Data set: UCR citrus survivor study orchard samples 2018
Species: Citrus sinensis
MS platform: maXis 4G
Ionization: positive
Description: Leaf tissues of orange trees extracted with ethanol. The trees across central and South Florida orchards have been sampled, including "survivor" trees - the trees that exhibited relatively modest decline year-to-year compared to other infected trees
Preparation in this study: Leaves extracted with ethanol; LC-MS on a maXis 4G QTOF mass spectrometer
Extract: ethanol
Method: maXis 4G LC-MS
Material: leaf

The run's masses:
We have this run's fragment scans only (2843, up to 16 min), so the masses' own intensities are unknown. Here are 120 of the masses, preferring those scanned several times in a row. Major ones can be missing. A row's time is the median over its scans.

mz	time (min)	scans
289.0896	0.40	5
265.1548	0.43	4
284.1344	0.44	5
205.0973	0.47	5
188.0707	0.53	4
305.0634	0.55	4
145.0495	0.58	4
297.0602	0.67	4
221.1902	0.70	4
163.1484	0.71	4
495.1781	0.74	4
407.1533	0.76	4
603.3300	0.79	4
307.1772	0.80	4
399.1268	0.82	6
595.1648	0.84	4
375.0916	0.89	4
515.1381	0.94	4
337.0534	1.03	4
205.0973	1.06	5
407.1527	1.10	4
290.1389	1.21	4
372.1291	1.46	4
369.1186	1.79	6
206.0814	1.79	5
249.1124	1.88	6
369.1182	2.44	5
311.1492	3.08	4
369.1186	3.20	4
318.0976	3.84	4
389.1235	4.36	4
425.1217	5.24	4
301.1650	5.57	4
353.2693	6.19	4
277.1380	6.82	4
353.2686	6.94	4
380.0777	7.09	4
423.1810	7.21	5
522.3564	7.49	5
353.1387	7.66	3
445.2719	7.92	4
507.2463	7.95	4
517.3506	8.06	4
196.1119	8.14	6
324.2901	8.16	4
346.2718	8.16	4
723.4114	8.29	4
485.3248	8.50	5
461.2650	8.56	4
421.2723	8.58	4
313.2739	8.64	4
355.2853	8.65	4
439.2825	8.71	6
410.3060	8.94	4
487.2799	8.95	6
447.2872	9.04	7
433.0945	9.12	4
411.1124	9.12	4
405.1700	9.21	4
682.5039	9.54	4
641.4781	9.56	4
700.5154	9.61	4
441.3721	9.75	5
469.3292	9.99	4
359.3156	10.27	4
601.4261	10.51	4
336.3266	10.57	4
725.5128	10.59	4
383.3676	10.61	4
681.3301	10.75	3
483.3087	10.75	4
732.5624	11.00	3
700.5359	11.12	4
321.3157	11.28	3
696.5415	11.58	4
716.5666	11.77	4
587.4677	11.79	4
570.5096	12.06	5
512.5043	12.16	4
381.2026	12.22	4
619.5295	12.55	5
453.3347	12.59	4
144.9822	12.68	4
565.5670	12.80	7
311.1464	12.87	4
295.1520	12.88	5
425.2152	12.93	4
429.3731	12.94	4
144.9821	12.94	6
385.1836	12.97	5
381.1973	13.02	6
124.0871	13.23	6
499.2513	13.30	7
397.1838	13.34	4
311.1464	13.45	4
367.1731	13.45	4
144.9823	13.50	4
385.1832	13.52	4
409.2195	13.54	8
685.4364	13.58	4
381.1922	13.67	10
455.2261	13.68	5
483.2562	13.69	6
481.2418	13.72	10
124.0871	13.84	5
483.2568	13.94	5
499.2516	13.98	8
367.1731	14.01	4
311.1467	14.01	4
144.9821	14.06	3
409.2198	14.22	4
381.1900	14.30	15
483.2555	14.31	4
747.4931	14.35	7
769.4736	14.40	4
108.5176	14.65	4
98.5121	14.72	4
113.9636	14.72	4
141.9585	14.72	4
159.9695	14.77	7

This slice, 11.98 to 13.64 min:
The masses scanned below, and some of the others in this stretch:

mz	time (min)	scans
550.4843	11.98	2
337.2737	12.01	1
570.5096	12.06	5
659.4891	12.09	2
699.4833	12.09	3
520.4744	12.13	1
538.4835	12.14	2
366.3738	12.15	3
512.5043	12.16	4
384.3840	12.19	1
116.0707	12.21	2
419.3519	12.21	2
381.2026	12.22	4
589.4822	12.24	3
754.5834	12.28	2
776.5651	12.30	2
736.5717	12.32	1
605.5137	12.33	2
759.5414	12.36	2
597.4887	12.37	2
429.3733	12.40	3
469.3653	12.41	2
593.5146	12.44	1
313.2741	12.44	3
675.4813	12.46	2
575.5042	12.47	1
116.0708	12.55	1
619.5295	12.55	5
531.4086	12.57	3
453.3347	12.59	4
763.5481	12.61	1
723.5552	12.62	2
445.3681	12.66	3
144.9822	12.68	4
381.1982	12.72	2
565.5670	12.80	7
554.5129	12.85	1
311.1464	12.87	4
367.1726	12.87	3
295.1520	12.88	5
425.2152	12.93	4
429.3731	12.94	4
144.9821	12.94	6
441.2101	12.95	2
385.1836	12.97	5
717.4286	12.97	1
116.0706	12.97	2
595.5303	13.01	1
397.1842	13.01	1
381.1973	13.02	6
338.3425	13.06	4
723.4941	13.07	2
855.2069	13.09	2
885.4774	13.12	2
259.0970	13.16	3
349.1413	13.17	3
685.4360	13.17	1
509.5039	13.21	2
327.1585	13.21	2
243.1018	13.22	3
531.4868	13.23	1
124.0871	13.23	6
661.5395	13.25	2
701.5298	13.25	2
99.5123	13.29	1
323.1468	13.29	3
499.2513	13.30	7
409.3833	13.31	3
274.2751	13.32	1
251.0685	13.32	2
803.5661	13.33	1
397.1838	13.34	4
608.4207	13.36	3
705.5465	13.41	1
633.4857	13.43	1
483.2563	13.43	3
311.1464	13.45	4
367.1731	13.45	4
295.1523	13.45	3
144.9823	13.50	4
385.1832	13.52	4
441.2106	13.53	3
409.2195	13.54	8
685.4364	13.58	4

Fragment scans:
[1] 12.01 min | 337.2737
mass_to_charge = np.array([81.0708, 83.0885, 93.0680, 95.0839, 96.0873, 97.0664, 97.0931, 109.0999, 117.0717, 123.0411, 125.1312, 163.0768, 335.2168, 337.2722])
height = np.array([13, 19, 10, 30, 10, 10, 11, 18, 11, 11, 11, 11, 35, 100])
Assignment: Tentative composition C21H37O3+.

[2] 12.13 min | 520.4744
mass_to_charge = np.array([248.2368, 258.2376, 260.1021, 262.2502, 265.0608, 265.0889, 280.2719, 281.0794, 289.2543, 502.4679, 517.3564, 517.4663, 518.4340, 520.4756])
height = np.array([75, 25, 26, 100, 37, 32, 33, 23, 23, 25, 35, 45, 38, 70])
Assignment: Not annotated.

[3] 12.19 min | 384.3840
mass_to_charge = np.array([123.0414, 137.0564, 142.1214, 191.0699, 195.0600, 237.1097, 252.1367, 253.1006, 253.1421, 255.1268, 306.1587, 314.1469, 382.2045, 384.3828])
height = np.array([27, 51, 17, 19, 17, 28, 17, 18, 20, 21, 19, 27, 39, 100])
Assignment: Tentative composition C24H50NO2+. Some main peaks are unassigned, so the spectrum may be mixed.

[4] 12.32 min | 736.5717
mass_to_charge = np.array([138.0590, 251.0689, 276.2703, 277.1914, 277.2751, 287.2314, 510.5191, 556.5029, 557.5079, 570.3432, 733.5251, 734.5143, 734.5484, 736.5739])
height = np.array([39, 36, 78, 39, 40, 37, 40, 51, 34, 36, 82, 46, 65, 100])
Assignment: Tentative composition C43H78NO8+. Another ion of the same compound would help confirm this.

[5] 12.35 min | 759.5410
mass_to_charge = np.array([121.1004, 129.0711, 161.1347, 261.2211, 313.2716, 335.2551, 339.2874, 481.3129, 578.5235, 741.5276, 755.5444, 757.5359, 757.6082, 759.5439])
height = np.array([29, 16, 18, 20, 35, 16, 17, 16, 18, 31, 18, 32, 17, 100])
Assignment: Mass differences fit H2O to 741.5276. Small ions: 121.1004 C9H13+.

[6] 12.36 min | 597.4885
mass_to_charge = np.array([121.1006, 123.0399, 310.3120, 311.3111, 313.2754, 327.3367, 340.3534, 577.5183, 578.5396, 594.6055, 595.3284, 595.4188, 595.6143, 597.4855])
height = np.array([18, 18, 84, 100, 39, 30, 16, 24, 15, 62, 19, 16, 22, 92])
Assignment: Small ions: 121.1006 C9H13+.

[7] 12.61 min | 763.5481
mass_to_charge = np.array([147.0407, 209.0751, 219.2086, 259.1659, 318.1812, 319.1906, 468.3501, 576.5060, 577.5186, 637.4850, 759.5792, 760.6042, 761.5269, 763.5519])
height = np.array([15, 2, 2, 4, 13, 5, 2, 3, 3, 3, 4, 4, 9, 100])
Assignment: Unknown.

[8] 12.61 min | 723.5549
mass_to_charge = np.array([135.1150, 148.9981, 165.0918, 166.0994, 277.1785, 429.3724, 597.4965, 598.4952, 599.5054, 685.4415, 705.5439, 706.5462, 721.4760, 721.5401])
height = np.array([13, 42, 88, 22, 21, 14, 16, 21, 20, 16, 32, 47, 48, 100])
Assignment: Mass differences fit H2O to 705.5439. Small ions: 165.0918 C10H13O2+.

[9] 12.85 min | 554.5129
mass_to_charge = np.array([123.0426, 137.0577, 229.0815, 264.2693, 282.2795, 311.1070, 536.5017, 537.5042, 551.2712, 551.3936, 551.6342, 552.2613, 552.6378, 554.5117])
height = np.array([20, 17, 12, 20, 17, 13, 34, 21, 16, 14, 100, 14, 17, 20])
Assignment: Mass differences fit H2O to 536.5017.

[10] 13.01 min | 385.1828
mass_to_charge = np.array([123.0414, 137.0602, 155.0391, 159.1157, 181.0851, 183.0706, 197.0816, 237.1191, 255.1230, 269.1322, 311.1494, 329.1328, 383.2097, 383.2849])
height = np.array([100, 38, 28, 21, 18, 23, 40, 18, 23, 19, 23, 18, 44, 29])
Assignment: Small ions: 137.0602 C8H9O2+.

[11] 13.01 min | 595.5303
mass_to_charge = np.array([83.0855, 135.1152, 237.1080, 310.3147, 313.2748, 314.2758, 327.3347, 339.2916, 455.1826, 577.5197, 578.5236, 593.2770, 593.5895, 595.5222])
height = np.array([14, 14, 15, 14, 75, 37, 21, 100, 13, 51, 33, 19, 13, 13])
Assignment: Ion formula C37H71O5+; adduct and structure open.

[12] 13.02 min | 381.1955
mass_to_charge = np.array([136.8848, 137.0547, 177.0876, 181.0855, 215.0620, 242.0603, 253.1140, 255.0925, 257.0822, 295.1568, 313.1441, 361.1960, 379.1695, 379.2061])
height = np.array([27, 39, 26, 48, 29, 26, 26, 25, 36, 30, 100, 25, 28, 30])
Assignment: Unassigned.

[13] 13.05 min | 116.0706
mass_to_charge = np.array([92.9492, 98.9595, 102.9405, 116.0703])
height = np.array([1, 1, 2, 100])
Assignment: Tentative composition C5H10NO2+.

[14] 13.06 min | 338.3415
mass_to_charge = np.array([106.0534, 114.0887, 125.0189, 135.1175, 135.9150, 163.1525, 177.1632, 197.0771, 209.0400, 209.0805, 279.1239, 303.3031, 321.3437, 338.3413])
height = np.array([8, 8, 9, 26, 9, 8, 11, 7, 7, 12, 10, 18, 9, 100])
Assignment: Tentative composition C22H44NO+.

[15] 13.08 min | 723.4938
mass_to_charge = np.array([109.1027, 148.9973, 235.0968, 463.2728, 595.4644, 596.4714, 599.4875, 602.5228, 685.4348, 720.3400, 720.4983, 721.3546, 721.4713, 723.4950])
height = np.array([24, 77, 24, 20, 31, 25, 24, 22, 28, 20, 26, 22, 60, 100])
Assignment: A weak lead: PA 36:2, C39H73O8P, [M+Na]+.

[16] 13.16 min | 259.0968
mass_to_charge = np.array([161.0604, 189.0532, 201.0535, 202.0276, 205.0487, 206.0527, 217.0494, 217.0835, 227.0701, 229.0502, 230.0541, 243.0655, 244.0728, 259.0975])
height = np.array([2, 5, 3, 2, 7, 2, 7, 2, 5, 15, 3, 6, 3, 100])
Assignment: Likely formula C15H14O4 ([M+H]+, ion C15H15O4+).
Chance of each structure for C15H14O4 [M+H]+:
  Xanthoxyletin, COc1c2c(cc3oc(=O)ccc13)OC(C)(C)C=C2, p=0.24
  5-Methoxyseselin, COc1cc2c(c3oc(=O)ccc13)C=CC(C)(C)O2, p=0.07
  other, p=0.69
Peak formulas, by exact mass:
  259.0975 precursor
  244.0728 C14H12O4+•
  243.0655 C14H11O4+ loss of CH4
  229.0502 C13H9O4+ loss of C2H6
  227.0701 C14H11O3+ loss of CH4O
  217.0494 C12H9O4+ loss of C3H6
  205.0487 C11H9O4+ loss of C4H6
  161.0604 C10H9O2+ loss of C5H6O2

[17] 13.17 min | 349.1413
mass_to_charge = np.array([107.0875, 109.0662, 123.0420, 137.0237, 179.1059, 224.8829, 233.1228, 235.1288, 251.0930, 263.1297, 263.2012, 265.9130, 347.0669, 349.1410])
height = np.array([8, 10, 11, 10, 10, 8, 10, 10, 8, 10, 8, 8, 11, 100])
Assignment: Tentative composition C20H22NaO4+. This scan alone may not settle the call.

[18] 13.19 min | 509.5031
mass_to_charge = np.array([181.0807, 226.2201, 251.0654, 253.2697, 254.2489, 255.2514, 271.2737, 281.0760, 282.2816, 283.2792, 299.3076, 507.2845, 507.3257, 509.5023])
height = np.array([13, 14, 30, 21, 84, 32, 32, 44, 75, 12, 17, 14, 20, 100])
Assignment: Tentative composition C32H65N2O2+. This scan alone may not settle the call.

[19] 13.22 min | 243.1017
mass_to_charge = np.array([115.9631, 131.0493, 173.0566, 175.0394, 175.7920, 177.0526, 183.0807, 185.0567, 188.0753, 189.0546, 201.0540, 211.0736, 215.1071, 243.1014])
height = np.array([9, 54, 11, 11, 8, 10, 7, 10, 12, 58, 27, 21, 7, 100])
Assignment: Ion formula C15H15O3+; adduct and structure open. Class: Coumarins and derivatives.
Peak formulas, by exact mass:
  243.1014 precursor
  215.1071 C14H15O2+ loss of CO
  201.0540 C12H9O3+ loss of C3H6
  189.0546 C11H9O3+ loss of C4H6
  183.0807 C13H11O+ loss of C2H4O2
  175.0394 C10H7O3+ loss of C5H8
  131.0493 C9H7O+ loss of C6H8O2

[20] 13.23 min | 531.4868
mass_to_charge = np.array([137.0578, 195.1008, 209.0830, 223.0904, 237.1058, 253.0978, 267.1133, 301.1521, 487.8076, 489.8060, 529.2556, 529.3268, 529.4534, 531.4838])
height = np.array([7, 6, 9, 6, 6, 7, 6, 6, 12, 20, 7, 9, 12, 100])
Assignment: Tentative composition C32H64N2NaO2+. Another ion of the same compound would help confirm this.

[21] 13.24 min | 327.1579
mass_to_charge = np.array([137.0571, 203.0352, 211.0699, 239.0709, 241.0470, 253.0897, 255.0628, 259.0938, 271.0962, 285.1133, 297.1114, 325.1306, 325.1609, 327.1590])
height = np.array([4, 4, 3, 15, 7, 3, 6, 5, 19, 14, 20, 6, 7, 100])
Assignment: Tentative composition C20H23O4+. This scan alone may not settle the call.
Chance of each structure for C20H22O4 [M+H]+:
  Dentatin, C=CC(C)(C)c1c2c(c(OC)c3ccc(=O)oc13)C=CC(C)(C)O2, p=0.23
  C=CCc1ccc(-c2ccc(CC=C)c(OC)c2O)c(O)c1OC, p=0.05
  C=CCc1cc(O)c(O)c(-c2cc(CC=C)cc(OC)c2OC)c1, p=0.03
  other, p=0.69
Peak formulas, by exact mass:
  327.1590 precursor
  297.1114 C18H17O4+ loss of C2H6
  285.1133 C17H17O4+ loss of C3H6
  271.0962 C16H15O4+ loss of C4H8
  239.0709 C15H11O3+ loss of C5H12O

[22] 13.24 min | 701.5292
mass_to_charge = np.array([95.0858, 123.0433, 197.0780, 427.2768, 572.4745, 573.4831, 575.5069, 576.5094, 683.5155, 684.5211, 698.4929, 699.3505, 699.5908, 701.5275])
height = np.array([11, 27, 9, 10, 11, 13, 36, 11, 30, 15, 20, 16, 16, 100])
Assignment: Small ions: 95.0858 C7H11+.

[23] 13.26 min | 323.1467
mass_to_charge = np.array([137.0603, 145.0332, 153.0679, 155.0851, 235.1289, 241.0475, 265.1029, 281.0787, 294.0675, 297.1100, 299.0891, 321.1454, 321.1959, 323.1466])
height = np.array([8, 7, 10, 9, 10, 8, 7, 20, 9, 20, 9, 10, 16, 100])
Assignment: Tentative composition C15H24NaO6+. The call may need more than this one scan.

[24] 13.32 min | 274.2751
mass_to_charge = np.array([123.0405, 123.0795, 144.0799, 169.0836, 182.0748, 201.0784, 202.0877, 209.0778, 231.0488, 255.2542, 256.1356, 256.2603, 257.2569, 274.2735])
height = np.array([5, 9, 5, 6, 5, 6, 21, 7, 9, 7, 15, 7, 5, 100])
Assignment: Tentative composition C16H36NO2+. This scan alone may not settle the call.

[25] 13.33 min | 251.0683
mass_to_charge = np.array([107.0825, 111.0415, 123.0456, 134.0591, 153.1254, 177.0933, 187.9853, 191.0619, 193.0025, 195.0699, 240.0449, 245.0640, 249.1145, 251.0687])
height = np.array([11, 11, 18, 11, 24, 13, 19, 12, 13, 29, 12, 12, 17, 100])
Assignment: Ion formula C14H12NaO3+; adduct and structure open. Another ion of the same compound would help confirm this.

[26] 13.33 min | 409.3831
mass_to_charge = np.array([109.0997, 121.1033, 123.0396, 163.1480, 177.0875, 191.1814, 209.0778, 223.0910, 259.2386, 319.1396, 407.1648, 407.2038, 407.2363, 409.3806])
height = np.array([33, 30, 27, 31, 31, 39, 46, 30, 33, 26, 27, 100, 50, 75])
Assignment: Tentative composition C30H49+. This scan alone may not settle the call. Some main peaks are unassigned, so the spectrum may be mixed.

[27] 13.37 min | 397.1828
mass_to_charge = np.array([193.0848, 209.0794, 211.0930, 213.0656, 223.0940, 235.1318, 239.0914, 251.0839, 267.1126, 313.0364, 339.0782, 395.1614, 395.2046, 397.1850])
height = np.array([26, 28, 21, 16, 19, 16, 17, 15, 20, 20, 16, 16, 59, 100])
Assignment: Tentative composition C18H30NaO8+. This scan alone may not settle the call.

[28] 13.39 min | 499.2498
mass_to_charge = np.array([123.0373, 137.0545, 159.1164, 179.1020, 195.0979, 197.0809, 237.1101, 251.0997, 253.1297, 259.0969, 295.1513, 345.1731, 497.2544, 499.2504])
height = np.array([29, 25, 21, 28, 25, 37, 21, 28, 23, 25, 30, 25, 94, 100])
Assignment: Small ions: 159.1164 C12H15+.

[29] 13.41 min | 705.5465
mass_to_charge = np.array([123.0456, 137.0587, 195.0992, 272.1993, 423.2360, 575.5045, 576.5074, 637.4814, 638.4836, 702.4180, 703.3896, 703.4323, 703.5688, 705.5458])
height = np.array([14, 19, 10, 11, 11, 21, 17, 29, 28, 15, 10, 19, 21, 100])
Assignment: Mass differences fit C5H8 to 637.4814.

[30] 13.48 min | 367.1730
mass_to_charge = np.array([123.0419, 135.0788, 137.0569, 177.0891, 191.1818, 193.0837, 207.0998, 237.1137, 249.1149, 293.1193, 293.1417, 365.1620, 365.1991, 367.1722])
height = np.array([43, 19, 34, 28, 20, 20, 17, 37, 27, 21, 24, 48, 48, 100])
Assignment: Tentative composition C17H28NaO7+. The call may need more than this one scan.

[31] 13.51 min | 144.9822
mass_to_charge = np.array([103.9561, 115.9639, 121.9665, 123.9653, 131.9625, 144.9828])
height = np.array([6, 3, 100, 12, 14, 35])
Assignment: Likely inorganic or metal-containing ion.

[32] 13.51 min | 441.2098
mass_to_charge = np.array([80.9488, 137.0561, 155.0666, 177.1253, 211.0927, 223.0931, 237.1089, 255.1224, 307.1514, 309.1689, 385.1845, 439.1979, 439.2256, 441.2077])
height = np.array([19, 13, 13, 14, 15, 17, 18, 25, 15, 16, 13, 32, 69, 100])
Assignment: No annotation.

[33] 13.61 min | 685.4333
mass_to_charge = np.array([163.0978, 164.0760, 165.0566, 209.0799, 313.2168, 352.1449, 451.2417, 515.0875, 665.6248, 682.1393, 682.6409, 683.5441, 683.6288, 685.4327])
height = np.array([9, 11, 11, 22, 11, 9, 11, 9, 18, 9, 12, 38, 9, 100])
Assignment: Small ions: 163.0978 C8H11N4+.

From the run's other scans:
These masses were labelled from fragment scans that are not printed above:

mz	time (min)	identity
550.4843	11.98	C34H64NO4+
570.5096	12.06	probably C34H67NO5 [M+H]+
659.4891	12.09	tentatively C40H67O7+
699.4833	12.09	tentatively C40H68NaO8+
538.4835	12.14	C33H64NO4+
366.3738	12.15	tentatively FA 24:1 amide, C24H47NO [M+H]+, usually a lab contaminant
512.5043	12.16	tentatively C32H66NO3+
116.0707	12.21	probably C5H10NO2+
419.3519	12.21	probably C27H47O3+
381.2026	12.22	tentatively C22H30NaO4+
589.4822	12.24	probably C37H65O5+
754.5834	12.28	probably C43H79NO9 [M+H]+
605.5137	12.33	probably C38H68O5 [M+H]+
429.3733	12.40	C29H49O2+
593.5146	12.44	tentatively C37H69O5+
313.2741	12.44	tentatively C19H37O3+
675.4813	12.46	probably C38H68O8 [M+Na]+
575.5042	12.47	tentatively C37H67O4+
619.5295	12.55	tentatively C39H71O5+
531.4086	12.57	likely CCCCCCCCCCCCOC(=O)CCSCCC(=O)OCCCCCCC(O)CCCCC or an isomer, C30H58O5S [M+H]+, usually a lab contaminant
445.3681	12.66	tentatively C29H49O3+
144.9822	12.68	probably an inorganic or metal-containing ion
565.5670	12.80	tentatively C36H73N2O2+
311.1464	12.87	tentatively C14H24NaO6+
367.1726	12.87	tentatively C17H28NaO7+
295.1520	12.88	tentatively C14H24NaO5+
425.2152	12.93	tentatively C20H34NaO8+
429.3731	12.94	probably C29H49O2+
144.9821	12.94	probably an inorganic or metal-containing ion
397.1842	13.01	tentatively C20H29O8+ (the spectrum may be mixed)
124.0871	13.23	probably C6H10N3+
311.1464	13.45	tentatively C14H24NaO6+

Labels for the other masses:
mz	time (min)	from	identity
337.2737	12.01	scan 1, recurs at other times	tentatively C21H37O3+ (perhaps background, or a peak's tail)
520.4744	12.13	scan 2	not assigned
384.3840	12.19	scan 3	tentatively C24H50NO2+ (the spectrum may be mixed)
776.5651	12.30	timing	probably [M+Na]+ of the molecule that gives 754.5834 (C43H79NO9)
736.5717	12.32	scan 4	tentatively C43H78NO8+
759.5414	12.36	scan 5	not assigned
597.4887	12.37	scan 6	not assigned
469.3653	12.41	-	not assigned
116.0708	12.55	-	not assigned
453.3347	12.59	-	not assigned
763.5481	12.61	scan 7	not assigned
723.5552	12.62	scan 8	not assigned
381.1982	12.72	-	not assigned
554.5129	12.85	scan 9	not assigned
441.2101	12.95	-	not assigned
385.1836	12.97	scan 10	not assigned
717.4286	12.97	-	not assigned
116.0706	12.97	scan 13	tentatively C5H10NO2+
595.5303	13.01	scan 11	probably C37H71O5+
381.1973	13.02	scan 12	not assigned
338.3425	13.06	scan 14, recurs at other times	tentatively C22H44NO+ (perhaps background, or a peak's tail)
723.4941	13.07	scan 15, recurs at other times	tentatively PA 36:2, C39H73O8P [M+Na]+ (perhaps background, or a peak's tail)
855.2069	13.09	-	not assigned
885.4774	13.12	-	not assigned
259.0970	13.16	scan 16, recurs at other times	probably C15H14O4 [M+H]+ (perhaps background, or a peak's tail)
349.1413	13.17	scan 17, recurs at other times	tentatively C20H22NaO4+ (perhaps background, or a peak's tail)
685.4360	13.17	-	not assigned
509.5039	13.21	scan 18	tentatively C32H65N2O2+
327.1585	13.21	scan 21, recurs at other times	tentatively C20H23O4+ (perhaps background, or a peak's tail)
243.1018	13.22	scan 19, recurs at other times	C15H15O3+ (perhaps background, or a peak's tail)
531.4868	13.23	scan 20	tentatively C32H64N2NaO2+
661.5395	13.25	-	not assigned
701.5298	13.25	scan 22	not assigned
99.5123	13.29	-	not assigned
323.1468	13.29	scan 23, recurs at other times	tentatively C15H24NaO6+ (perhaps background, or a peak's tail)
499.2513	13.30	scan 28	not assigned
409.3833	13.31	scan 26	tentatively C30H49+ (the spectrum may be mixed)
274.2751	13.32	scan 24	tentatively C16H36NO2+
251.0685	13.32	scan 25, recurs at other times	probably C14H12NaO3+ (perhaps background, or a peak's tail)
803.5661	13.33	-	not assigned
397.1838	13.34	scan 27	tentatively C18H30NaO8+
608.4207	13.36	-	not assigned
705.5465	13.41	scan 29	not assigned
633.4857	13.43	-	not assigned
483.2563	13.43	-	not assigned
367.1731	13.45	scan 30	tentatively C17H28NaO7+
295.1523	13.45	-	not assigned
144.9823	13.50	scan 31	probably an inorganic or metal-containing ion
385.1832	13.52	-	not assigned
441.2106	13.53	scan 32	not assigned
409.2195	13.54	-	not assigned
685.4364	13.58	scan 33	not assigned

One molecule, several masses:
- At 12.28 min, 2 masses probably come from one molecule, C43H79NO9: 754.5834 [M+H]+ and 776.5651 [M+Na]+.